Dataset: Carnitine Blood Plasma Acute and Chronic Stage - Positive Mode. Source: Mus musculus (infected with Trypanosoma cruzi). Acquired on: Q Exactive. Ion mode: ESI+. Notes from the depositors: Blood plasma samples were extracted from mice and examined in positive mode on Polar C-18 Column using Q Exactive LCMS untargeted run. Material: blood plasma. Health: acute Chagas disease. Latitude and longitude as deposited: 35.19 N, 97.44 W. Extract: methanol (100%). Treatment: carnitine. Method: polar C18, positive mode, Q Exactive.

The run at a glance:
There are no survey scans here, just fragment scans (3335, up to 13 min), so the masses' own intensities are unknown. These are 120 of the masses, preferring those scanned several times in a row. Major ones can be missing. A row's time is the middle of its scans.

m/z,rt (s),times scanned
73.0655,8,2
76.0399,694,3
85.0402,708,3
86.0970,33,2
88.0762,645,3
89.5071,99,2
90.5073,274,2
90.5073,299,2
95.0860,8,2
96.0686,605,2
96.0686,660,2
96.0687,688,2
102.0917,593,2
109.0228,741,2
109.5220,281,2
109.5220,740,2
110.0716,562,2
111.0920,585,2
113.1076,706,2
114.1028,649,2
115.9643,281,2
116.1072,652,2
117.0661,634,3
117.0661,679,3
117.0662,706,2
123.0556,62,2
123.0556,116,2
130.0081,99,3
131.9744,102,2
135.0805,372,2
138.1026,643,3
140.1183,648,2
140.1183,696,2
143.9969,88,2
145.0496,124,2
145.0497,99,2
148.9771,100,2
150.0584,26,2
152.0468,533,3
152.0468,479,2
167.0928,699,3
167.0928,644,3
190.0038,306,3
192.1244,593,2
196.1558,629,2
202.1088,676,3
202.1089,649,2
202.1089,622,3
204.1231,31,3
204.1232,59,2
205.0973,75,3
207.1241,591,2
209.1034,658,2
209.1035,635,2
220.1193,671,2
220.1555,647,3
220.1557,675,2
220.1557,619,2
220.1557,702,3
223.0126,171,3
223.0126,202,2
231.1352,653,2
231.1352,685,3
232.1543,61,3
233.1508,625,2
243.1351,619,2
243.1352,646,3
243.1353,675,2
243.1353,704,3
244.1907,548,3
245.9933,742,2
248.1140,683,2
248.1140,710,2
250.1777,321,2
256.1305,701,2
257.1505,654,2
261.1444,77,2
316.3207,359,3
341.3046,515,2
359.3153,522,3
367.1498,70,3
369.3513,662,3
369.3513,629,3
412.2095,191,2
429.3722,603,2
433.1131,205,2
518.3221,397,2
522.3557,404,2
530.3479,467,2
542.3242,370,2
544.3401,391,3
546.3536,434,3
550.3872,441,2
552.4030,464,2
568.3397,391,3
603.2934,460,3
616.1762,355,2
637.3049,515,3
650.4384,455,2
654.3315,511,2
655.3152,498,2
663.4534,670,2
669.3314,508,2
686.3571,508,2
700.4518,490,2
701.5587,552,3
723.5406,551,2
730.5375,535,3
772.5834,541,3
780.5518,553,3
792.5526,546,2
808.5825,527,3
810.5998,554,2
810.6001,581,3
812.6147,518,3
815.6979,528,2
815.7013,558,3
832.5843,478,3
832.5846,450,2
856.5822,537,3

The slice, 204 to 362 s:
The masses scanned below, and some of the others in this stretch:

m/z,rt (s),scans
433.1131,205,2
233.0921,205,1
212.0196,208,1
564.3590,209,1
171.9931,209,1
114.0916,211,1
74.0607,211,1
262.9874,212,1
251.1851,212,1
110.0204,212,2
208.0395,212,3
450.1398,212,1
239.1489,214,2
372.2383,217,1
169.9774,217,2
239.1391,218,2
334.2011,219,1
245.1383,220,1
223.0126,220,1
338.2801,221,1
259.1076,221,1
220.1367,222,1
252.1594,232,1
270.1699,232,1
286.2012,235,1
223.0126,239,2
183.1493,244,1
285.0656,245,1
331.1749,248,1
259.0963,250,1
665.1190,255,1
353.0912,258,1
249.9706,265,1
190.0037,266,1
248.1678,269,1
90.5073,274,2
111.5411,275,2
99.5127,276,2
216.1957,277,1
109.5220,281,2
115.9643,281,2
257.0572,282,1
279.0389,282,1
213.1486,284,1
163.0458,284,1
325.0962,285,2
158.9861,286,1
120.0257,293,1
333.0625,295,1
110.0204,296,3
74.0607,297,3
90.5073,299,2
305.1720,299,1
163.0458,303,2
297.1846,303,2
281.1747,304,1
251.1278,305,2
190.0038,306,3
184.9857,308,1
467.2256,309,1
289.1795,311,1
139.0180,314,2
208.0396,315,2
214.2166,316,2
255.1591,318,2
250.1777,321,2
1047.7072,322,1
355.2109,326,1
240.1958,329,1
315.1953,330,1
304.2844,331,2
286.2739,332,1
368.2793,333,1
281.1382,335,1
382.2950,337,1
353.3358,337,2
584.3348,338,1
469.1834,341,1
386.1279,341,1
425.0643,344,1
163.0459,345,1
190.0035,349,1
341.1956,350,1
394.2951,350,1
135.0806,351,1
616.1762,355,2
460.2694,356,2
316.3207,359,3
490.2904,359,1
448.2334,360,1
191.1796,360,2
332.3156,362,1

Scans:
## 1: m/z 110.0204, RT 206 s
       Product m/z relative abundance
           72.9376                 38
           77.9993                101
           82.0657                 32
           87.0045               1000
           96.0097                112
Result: Reads as inorganic or metal-containing ion. This scan alone may not settle the call. Estimated probability 0.90.

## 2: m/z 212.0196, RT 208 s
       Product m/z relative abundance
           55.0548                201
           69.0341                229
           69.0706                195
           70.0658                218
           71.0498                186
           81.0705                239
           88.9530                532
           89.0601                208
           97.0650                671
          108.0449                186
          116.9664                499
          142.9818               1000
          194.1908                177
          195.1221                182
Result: Low-mass fragments fit 108.0449 C6H6NO+, 69.0341 C4H5O+.

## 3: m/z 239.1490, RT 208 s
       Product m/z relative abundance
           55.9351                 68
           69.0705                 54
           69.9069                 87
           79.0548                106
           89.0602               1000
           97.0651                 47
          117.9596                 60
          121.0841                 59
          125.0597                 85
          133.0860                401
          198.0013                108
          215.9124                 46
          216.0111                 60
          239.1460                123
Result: [M+H]+ of C10H22O6, probably pentaethylene glycol, OCCOCCOCCOCCOCCO. Estimated probability 0.79. Class: Organooxygen compounds.
Chance of each structure for C10H22O6 [M+H]+: 79% pentaethylene glycol, OCCOCCOCCOCCOCCO | 21% not listed
Fragment ions: 69.0705 C5H9+ | 79.0548 C6H7+ | 89.0602 C4H9O2+ (piece *CCOCCO) | 97.0651 C6H9O+ | 125.0597 C7H9O2+ | 133.0860 C6H13O3+ (piece *CCOCCOCCO)

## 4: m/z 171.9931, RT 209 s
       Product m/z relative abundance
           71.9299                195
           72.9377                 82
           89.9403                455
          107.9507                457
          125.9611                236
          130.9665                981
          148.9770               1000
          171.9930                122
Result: Reads as inorganic or metal-containing ion. Estimated probability 0.80.

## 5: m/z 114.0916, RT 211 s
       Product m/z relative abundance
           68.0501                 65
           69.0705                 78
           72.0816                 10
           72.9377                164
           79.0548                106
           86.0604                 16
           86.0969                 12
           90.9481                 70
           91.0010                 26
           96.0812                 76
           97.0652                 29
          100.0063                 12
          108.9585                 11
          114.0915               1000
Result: Tentatively Caprolactam, OC1=NCCCCC1 (C6H11NO, [M+H]+). Estimated probability 0.68.
Chance of each structure: 68% Caprolactam, OC1=NCCCCC1 as [M+H]+ | 4% Aminocaproic acid, NCCCCCC(=O)O as [M+H-H2O]+ | 28% not listed
Fragment ions: 68.0501 C4H6N+ (loss of C2H6O) | 69.0705 C5H9+ (loss of CH3NO) | 72.0816 C4H10N+ (loss of C2H2O) | 79.0548 C6H7+ (loss of H2O + NH3) | 86.0604 C4H8NO+ (loss of C2H4) | 86.0969 C5H12N+ (loss of CO) | 96.0812 C6H10N+ (loss of H2O) | 97.0652 C6H9O+ (loss of NH3) | 114.0915 precursor

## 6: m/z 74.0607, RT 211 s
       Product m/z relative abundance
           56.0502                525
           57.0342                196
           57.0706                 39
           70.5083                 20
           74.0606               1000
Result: Tentative composition C3H8NO+. Estimated probability 0.89.
Chance of each structure for C3H7NO [M+H]+: 15% 2-aminoprop-2-en-1-ol, C=C(N)CO | 11% N-Methylacetamide, CNC(C)=O | 9% Propanamide, CCC(N)=O | 8% 3-aminoprop-2-en-1-ol, NC=CCO | 7% Aminoacetone, CC(=O)CN | 50% not listed
Fragment ions: 56.0502 C3H6N+ (loss of H2O) | 57.0342 C3H5O+ (loss of NH3) | 74.0606 precursor

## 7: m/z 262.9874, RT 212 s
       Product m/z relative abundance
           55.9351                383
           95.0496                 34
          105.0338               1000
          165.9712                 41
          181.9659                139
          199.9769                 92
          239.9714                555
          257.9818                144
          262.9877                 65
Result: Reads as inorganic or metal-containing ion. Estimated probability 0.80.

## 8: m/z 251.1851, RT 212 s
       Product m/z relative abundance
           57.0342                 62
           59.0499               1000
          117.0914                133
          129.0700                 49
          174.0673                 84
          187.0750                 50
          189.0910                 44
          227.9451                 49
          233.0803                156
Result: Tentatively Tetrapropylene glycol, CC(O)COC(C)COC(C)COC(C)CO (C12H26O5, [M+H]+). Estimated probability 0.61. Class: Organooxygen compounds.
Chance of each structure for C12H26O5 [M+H]+: 61% Tetrapropylene glycol, CC(O)COC(C)COC(C)COC(C)CO | 4% CC(O)COC(C)COCC(C)OCC(C)O | 3% CC(O)COCC(C)OC(C)COCC(C)O | 3% 1-[2-[2-(2-hydroxypropoxy)propoxy]propoxy]propan-2-ol, CC(O)COCC(C)OCC(C)OCC(C)O | 29% not listed
Fragment ions: 57.0342 C3H5O+ | 59.0499 C3H7O+ | 117.0914 C6H13O2+

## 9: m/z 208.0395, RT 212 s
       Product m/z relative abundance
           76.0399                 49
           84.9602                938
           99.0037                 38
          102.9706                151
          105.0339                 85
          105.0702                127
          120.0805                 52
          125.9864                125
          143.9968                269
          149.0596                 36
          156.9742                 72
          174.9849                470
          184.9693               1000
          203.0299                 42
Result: Reads as inorganic or metal-containing ion. Estimated probability 0.80.

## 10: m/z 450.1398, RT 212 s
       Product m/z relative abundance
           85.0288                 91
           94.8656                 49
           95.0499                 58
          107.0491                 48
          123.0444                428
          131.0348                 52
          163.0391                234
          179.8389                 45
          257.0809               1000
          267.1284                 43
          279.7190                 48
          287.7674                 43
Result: Ion C21H24NO10+, likely [M+NH4]+ of C21H20O10; structure open. Estimated probability 0.98. Class: Isoflavonoids.
Chance of each structure for C21H20O10 [M+NH4]+: 18% O=C1c2ccc(O)cc2OCC1c1ccc(OC2OC(C(=O)O)C(O)C(O)C2O)cc1 (in silico) | 11% Dihydrodaidzein 7-O-glucuronide, O=C1c2ccc(OC3OC(C(=O)O)C(O)C(O)C3O)cc2OCC1c1ccc(O)cc1 | 71% not listed
Fragment ions: 85.0288 C4H5O2+ | 95.0499 C6H7O+ | 107.0491 C7H7O+ | 123.0444 C7H7O2+ | 131.0348 C5H7O4+ | 163.0391 C9H7O3+ | 257.0809 C15H13O4+

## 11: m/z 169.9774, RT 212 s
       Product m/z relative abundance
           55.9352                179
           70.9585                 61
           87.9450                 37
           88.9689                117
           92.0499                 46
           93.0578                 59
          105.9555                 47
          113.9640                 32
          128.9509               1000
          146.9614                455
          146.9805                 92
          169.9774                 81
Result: Reads as inorganic or metal-containing ion. Estimated probability 0.80.

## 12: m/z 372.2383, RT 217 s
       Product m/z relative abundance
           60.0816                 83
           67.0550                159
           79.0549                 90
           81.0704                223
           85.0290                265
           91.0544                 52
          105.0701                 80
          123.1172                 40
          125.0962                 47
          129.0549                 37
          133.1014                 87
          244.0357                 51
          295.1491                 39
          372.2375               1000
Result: Lipid: CAR 12:2;O2 (C19H33NO6, [M+H]+).
Fragment ions: 60.0816 C3H10N+ | 67.0550 C5H7+ | 79.0549 C6H7+ | 81.0704 C6H9+ | 85.0290 C4H5O2+ | 91.0544 C7H7+ | 105.0701 C8H9+ | 123.1172 C9H15+ | 125.0962 C8H13O+ | 129.0549 C6H9O3+ | 133.1014 C10H13+ | 372.2375 precursor

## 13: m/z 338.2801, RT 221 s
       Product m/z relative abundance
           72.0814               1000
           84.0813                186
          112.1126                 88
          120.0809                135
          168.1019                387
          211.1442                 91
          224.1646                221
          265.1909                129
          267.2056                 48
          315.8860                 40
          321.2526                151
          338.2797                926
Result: The ion is C19H36N3O2+. Estimated probability 0.99.
Fragment ions: 72.0814 C4H10N+ | 84.0813 C5H10N+ | 112.1126 C7H14N+ | 120.0809 C8H10N+ | 168.1019 C9H14NO2+ | 211.1442 C11H19N2O2+ | 224.1646 C13H22NO2+ | 265.1909 C15H25N2O2+ (loss of C4H11N) | 338.2797 precursor

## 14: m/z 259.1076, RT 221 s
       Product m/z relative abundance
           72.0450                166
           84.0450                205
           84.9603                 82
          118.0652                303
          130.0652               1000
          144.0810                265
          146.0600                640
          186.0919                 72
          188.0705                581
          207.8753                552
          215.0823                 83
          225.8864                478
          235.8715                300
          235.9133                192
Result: Mass differences fit C5H7NO3 to 130.0652. Tentative formulas, best first: C14H15N2O3+ 0.58. Under C14H15N2O3+: assigned product ions: 215.0823 C12H11N2O2+, 188.0705 C11H10NO2+, 186.0919 C12H12NO+, 146.0600 C9H8NO+, 144.0810 C10H10N+, 130.0652 C9H8N+, 118.0652 C8H8N+, 84.0450 C4H6NO+, 72.0450 C3H6NO+.

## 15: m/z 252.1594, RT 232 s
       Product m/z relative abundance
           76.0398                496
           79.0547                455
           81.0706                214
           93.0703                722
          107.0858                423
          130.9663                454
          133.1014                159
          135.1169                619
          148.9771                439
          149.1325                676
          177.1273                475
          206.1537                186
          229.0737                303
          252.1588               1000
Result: The ion is C14H22NO3+. Estimated probability 0.94. Class: Carboxylic acids and derivatives.
Chance of each structure for C14H21NO3 [M+H]+: 21% 2-[[2-(2-adamantyl)acetyl]amino]acetic acid, O=C(O)CNC(=O)CC1C2CC3CC(C2)CC1C3 | 79% not listed
Fragment ions: 76.0398 C2H6NO2+ | 79.0547 C6H7+ | 81.0706 C6H9+ | 93.0703 C7H9+ | 107.0858 C8H11+ | 133.1014 C10H13+ | 135.1169 C10H15+ | 149.1325 C11H17+ | 177.1273 C12H17O+ (loss of C2H5NO2) | 206.1537 C13H20NO+ (loss of CH2O2) | 252.1588 precursor

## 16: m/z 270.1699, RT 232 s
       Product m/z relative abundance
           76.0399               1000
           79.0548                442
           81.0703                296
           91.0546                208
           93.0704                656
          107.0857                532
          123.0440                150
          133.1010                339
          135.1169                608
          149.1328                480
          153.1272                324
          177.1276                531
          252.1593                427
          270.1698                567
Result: Ion C14H24NO4+, likely [M+H]+ of C14H23NO4; structure open. Estimated probability 0.71. Class: Carboxylic acids and derivatives.
Chance of each structure for C14H23NO4 [M+H]+: 12% CCCCCC1C(=O)CCC1CC(=O)NCC(=O)O (in silico) | 88% not listed
Fragment ions: 76.0399 C2H6NO2+ | 79.0548 C6H7+ | 81.0703 C6H9+ | 91.0546 C7H7+ | 93.0704 C7H9+ | 107.0857 C8H11+ | 123.0440 C7H7O2+ | 133.1010 C10H13+ | 135.1169 C10H15+ | 149.1328 C11H17+ | 153.1272 C10H17O+ | 177.1276 C12H17O+ (loss of C2H7NO3) | 252.1593 C14H22NO3+ (loss of H2O) | 270.1698 precursor

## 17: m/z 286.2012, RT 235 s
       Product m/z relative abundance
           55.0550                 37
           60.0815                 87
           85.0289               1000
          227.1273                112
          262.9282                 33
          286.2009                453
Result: The ion is C15H28NO4+. Estimated probability 1.00. Class: Fatty Acyls.
Fragment ions: 60.0815 C3H10N+ | 85.0289 C4H5O2+ | 286.2009 precursor

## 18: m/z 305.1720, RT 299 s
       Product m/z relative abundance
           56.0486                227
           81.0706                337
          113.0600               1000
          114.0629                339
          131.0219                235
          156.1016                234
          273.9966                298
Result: Low-mass fragments fit 113.0600 C6H9O2+, 81.0706 C6H9+.

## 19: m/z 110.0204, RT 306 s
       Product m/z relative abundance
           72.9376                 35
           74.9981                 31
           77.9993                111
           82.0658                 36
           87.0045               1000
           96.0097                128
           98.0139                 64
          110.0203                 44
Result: Reads as inorganic or metal-containing ion. This scan alone may not settle the call. Estimated probability 0.90.

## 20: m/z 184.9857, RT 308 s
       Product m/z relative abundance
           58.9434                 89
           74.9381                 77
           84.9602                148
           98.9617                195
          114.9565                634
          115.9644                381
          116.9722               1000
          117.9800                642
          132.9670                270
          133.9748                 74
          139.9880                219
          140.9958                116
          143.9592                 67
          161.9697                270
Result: Reads as inorganic or metal-containing ion. Estimated probability 0.80.

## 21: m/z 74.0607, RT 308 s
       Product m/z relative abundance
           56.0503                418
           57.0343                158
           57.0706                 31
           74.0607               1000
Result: Tentative composition C3H8NO+. Estimated probability 0.89.
Chance of each structure for C3H7NO [M+H]+: 15% 2-aminoprop-2-en-1-ol, C=C(N)CO | 11% N-Methylacetamide, CNC(C)=O | 9% Propanamide, CCC(N)=O | 8% 3-aminoprop-2-en-1-ol, NC=CCO | 7% Aminoacetone, CC(=O)CN | 50% not listed
Fragment ions: 56.0503 C3H6N+ (loss of H2O) | 57.0343 C3H5O+ (loss of NH3) | 74.0607 precursor

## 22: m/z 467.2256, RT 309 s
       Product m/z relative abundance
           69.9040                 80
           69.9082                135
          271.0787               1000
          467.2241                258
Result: Tentative formulas, best first: C22H36NaO9+ 0.11.

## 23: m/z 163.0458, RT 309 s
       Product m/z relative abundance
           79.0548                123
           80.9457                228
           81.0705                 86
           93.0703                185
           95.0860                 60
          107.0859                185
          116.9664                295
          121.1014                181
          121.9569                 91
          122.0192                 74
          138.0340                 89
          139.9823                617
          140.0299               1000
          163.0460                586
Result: Unknown.

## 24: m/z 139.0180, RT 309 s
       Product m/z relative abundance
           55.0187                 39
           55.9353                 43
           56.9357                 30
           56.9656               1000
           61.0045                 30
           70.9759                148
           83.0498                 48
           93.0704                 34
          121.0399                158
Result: Probably not a sample metabolite as such: calcium adduct ion, CaC4H7N2O+. This scan alone may not settle the call. Estimated probability 0.90.

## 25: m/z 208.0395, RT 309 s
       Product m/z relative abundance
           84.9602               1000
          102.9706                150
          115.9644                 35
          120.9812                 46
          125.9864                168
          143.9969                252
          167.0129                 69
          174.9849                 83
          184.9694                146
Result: Reads as inorganic or metal-containing ion. Estimated probability 0.80.

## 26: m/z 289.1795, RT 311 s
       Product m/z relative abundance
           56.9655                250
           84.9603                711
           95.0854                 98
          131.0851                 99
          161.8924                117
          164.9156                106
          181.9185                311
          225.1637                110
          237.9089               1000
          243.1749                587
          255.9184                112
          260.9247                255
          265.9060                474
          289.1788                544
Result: Tentative composition C18H25O3+. Some main peaks are unassigned, so the spectrum may be mixed.

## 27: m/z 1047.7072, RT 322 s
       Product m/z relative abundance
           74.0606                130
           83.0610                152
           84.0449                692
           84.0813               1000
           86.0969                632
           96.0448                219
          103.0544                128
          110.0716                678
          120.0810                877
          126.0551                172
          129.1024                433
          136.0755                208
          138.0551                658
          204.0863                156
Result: Low-mass fragments fit 129.1024 C6H13N2O+, 126.0551 C6H8NO2+, 120.0810 C8H10N+, 110.0716 C5H8N3+, 103.0544 C8H7+, 96.0448 C5H6NO+, 86.0969 C5H12N+, 84.0813 C5H10N+, 84.0449 C4H6NO+, 83.0610 C4H7N2+, 74.0606 C3H8NO+.

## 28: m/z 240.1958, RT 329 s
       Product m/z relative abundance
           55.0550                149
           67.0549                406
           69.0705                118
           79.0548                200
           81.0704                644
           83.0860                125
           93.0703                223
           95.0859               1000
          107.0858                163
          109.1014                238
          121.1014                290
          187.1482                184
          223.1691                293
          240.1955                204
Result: The ion is C14H26NO2+. Estimated probability 0.99.
Fragment ions: 55.0550 C4H7+ | 67.0549 C5H7+ | 69.0705 C5H9+ | 79.0548 C6H7+ | 81.0704 C6H9+ | 83.0860 C6H11+ | 93.0703 C7H9+ | 95.0859 C7H11+ | 107.0858 C8H11+ | 109.1014 C8H13+ | 121.1014 C9H13+ | 187.1482 C14H19+ (loss of 2 H2O + NH3) | 223.1691 C14H23O2+ (loss of NH3) | 240.1955 precursor

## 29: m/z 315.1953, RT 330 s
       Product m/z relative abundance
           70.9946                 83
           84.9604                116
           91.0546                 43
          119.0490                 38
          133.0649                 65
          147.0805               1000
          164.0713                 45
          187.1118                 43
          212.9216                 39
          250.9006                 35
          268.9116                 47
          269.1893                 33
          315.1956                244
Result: The ion is C20H27O3+. Estimated probability 1.00.
Chance of each structure for C20H26O3 [M+H]+: 47% CC(C)c1ccc2c(c1)C(=O)CC1C(C)(C(=O)O)CCCC21C | 4% C=CCOc1ccc2c(c1)C1(C)CCCC(C)(C(=O)O)C1CC2 | 3% C=C(C)c1ccc2c(c1)CCC1C(C)(CCCC1(C)C(=O)O)O2 | 46% not listed
Fragment ions: 91.0546 C7H7+ | 133.0649 C9H9O+ | 147.0805 C10H11O+ | 187.1118 C13H15O+ | 315.1956 precursor

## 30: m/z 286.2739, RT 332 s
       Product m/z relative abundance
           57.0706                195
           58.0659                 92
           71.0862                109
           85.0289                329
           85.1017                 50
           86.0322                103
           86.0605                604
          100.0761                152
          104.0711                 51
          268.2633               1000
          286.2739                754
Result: Ion C17H36NO2+, likely [M+H]+ of C17H35NO2; structure open. Estimated probability 0.88.
Fragment ions: 57.0706 C4H9+ | 58.0659 C3H8N+ | 71.0862 C5H11+ | 85.0289 C4H5O2+ | 85.1017 C6H13+ | 86.0605 C4H8NO+ | 100.0761 C5H10NO+ | 104.0711 C4H10NO2+ | 268.2633 C17H34NO+ (loss of H2O) | 286.2739 precursor

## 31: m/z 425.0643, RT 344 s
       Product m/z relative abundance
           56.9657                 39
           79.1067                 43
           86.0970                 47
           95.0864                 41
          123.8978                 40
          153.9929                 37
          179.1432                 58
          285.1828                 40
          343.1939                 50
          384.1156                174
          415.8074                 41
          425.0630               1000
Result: Low-mass fragments fit 95.0864 C7H11+, 86.0970 C5H12N+.

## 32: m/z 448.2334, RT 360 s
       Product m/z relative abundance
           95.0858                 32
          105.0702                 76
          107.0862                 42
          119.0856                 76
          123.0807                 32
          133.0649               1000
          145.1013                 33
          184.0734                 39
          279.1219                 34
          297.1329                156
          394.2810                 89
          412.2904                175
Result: Ion C24H34NO7+, likely [M+NH4]+ of C24H30O7; structure open. Estimated probability 0.90.
Fragment ions: 105.0702 C8H9+ | 107.0862 C8H11+ | 119.0856 C9H11+ | 133.0649 C9H9O+ | 297.1329 C15H21O6+

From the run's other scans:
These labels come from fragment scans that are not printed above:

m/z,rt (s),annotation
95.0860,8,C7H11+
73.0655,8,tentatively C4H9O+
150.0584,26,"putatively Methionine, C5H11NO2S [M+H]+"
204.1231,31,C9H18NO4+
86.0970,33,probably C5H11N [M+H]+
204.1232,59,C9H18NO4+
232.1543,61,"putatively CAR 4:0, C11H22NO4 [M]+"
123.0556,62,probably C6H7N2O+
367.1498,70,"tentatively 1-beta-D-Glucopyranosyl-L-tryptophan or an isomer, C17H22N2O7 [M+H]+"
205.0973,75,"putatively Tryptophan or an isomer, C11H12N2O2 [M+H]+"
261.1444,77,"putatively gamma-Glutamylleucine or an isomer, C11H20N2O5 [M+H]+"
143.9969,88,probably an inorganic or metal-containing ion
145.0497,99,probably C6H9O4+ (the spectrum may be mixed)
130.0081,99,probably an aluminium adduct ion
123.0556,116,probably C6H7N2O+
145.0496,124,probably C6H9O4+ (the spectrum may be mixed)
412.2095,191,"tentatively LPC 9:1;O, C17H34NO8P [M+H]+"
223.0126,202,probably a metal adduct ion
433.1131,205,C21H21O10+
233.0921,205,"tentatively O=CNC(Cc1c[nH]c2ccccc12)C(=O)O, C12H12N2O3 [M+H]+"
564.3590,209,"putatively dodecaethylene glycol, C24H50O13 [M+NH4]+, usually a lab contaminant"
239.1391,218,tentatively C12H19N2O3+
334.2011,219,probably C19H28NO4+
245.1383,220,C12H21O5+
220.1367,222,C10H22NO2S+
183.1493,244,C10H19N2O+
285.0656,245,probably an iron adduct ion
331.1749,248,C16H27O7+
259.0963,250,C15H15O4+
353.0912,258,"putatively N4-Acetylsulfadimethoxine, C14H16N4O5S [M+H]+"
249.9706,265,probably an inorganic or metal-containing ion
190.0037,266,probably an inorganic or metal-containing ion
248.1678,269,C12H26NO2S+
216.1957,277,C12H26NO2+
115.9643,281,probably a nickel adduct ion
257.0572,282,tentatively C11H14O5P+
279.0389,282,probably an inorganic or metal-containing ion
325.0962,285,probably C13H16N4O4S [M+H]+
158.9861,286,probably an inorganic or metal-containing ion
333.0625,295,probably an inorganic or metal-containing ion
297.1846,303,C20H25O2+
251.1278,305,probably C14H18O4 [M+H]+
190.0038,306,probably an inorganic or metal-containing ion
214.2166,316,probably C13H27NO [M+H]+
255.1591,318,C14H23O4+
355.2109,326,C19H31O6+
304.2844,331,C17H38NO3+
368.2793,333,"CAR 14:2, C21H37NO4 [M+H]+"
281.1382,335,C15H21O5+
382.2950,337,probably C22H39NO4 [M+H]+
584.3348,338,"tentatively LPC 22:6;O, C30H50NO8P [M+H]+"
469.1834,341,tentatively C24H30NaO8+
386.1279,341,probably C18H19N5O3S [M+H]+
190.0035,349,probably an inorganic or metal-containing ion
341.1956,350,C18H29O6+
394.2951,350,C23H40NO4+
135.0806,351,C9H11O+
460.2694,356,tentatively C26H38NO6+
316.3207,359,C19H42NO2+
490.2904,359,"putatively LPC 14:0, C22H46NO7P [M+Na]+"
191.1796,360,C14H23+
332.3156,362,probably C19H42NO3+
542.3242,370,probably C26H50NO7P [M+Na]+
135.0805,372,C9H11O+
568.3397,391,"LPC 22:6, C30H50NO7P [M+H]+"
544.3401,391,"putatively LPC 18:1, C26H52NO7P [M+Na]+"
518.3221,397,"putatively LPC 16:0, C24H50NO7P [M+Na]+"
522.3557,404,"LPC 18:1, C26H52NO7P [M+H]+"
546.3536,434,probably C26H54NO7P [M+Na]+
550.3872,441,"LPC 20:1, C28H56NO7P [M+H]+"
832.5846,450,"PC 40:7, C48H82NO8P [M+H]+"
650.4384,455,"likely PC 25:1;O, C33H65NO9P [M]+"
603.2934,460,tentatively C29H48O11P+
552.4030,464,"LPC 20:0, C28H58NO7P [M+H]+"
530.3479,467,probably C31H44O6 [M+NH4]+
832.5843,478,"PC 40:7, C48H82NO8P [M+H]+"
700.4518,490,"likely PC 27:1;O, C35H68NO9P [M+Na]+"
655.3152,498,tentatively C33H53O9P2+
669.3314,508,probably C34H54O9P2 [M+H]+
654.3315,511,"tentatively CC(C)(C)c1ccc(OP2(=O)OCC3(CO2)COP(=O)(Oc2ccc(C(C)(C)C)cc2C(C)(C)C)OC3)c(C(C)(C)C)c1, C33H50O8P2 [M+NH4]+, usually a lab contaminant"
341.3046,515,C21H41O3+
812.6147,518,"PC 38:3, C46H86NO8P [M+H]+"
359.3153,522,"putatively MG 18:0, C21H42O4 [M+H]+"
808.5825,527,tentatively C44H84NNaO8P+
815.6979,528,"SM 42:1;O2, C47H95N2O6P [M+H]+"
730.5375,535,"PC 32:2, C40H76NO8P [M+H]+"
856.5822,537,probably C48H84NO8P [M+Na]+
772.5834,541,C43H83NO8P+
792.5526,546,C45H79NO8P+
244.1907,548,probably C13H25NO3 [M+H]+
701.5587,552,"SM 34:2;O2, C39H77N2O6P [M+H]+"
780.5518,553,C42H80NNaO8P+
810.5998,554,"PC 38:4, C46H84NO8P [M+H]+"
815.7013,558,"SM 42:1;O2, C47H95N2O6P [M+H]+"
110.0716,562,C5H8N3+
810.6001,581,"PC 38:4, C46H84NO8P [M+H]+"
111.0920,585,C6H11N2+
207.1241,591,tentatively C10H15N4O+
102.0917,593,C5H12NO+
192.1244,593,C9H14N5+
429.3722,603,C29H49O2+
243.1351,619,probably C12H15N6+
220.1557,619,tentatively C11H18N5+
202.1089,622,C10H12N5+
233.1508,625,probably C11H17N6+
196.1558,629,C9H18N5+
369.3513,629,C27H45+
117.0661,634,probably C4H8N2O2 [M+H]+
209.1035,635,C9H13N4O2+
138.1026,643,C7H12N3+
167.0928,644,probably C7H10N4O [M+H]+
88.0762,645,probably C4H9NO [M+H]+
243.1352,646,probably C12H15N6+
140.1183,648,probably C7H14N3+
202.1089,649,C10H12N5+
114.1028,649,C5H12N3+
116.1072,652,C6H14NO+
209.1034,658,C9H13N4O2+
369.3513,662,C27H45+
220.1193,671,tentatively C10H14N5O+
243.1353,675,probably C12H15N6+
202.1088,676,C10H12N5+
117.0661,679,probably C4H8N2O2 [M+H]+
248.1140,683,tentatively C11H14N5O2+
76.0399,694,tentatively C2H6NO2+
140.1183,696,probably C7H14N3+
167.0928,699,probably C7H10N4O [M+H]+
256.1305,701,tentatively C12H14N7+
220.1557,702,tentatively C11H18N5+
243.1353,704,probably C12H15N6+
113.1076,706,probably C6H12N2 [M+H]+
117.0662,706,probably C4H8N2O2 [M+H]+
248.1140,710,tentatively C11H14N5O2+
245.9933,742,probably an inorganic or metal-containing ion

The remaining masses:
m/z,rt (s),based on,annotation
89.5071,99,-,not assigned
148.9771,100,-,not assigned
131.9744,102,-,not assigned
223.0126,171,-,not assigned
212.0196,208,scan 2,not assigned
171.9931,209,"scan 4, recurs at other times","probably an inorganic or metal-containing ion (perhaps background, or a peak's tail)"
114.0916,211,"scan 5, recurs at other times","tentatively Caprolactam, C6H11NO [M+H]+, usually a lab contaminant (perhaps background, or a peak's tail)"
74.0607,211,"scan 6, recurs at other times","tentatively C3H8NO+ (perhaps background, or a peak's tail)"
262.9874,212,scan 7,probably an inorganic or metal-containing ion
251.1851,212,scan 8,"tentatively Tetrapropylene glycol, C12H26O5 [M+H]+, usually a lab contaminant"
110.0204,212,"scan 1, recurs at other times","probably an inorganic or metal-containing ion (perhaps background, or a peak's tail)"
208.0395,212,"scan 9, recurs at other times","probably an inorganic or metal-containing ion (perhaps background, or a peak's tail)"
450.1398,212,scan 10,probably C21H20O10 [M+NH4]+
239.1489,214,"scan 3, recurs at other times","likely pentaethylene glycol, C10H22O6 [M+H]+, usually a lab contaminant (perhaps background, or a peak's tail)"
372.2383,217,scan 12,"CAR 12:2;O2, C19H33NO6 [M+H]+"
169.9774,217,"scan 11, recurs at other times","probably an inorganic or metal-containing ion (perhaps background, or a peak's tail)"
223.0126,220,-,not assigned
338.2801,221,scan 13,C19H36N3O2+
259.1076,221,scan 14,not assigned
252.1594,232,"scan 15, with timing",probably [M+H-H2O]+ of the molecule that gives 270.1699 (C14H23NO4)
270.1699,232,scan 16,probably C14H23NO4 [M+H]+
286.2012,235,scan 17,C15H28NO4+
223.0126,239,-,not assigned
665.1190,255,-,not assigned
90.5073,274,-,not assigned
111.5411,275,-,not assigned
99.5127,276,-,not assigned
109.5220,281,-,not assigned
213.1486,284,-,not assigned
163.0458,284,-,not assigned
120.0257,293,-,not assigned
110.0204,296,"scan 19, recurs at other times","probably an inorganic or metal-containing ion (perhaps background, or a peak's tail)"
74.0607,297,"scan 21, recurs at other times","tentatively C3H8NO+ (perhaps background, or a peak's tail)"
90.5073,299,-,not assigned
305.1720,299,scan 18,not assigned
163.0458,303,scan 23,not assigned
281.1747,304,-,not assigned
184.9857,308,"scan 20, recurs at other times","probably an inorganic or metal-containing ion (perhaps background, or a peak's tail)"
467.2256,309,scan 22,not assigned
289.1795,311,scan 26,tentatively C18H25O3+ (the spectrum may be mixed)
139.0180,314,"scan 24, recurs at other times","probably a calcium adduct ion (perhaps background, or a peak's tail)"
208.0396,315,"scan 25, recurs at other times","probably an inorganic or metal-containing ion (perhaps background, or a peak's tail)"
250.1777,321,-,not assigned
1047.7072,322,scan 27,not assigned
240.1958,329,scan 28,C14H26NO2+
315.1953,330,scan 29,C20H27O3+
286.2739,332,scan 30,probably C17H35NO2 [M+H]+
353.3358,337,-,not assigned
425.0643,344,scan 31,not assigned
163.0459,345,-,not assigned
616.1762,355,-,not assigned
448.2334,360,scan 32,probably C24H30O7 [M+NH4]+
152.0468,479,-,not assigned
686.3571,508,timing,probably [M+NH4]+ of the molecule that gives 669.3314 (C34H54O9P2)
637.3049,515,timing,"probably [M+H]+ of the molecule that gives 654.3315 (C33H50O8P2), usually a lab contaminant"
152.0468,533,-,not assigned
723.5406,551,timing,probably [M+Na]+ of the molecule that gives 701.5587 (SM 34:2;O2)
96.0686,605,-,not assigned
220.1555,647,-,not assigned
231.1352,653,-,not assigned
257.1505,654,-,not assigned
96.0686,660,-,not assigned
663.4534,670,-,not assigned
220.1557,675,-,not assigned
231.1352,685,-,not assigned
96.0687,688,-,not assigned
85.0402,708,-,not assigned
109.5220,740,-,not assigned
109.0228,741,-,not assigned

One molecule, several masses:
- At 232 s, 2 masses probably come from one molecule, C14H23NO4: 270.1699 [M+H]+ and 252.1594 [M+H-H2O]+.
- At 508 s, 2 masses probably come from one molecule, C34H54O9P2: 669.3314 [M+H]+ and 686.3571 [M+NH4]+.
- At 511 s, 2 masses probably come from one molecule, tentatively CC(C)(C)c1ccc(OP2(=O)OCC3(CO2)COP(=O)(Oc2ccc(C(C)(C)C)cc2C(C)(C)C)OC3)c(C(C)(C)C)c1 (C33H50O8P2), usually a lab contaminant: 654.3315 [M+NH4]+ and 637.3049 [M+H]+.
- At 552 s, 2 masses probably come from one molecule, SM 34:2;O2 (C39H77N2O6P): 701.5587 [M+H]+ and 723.5406 [M+Na]+.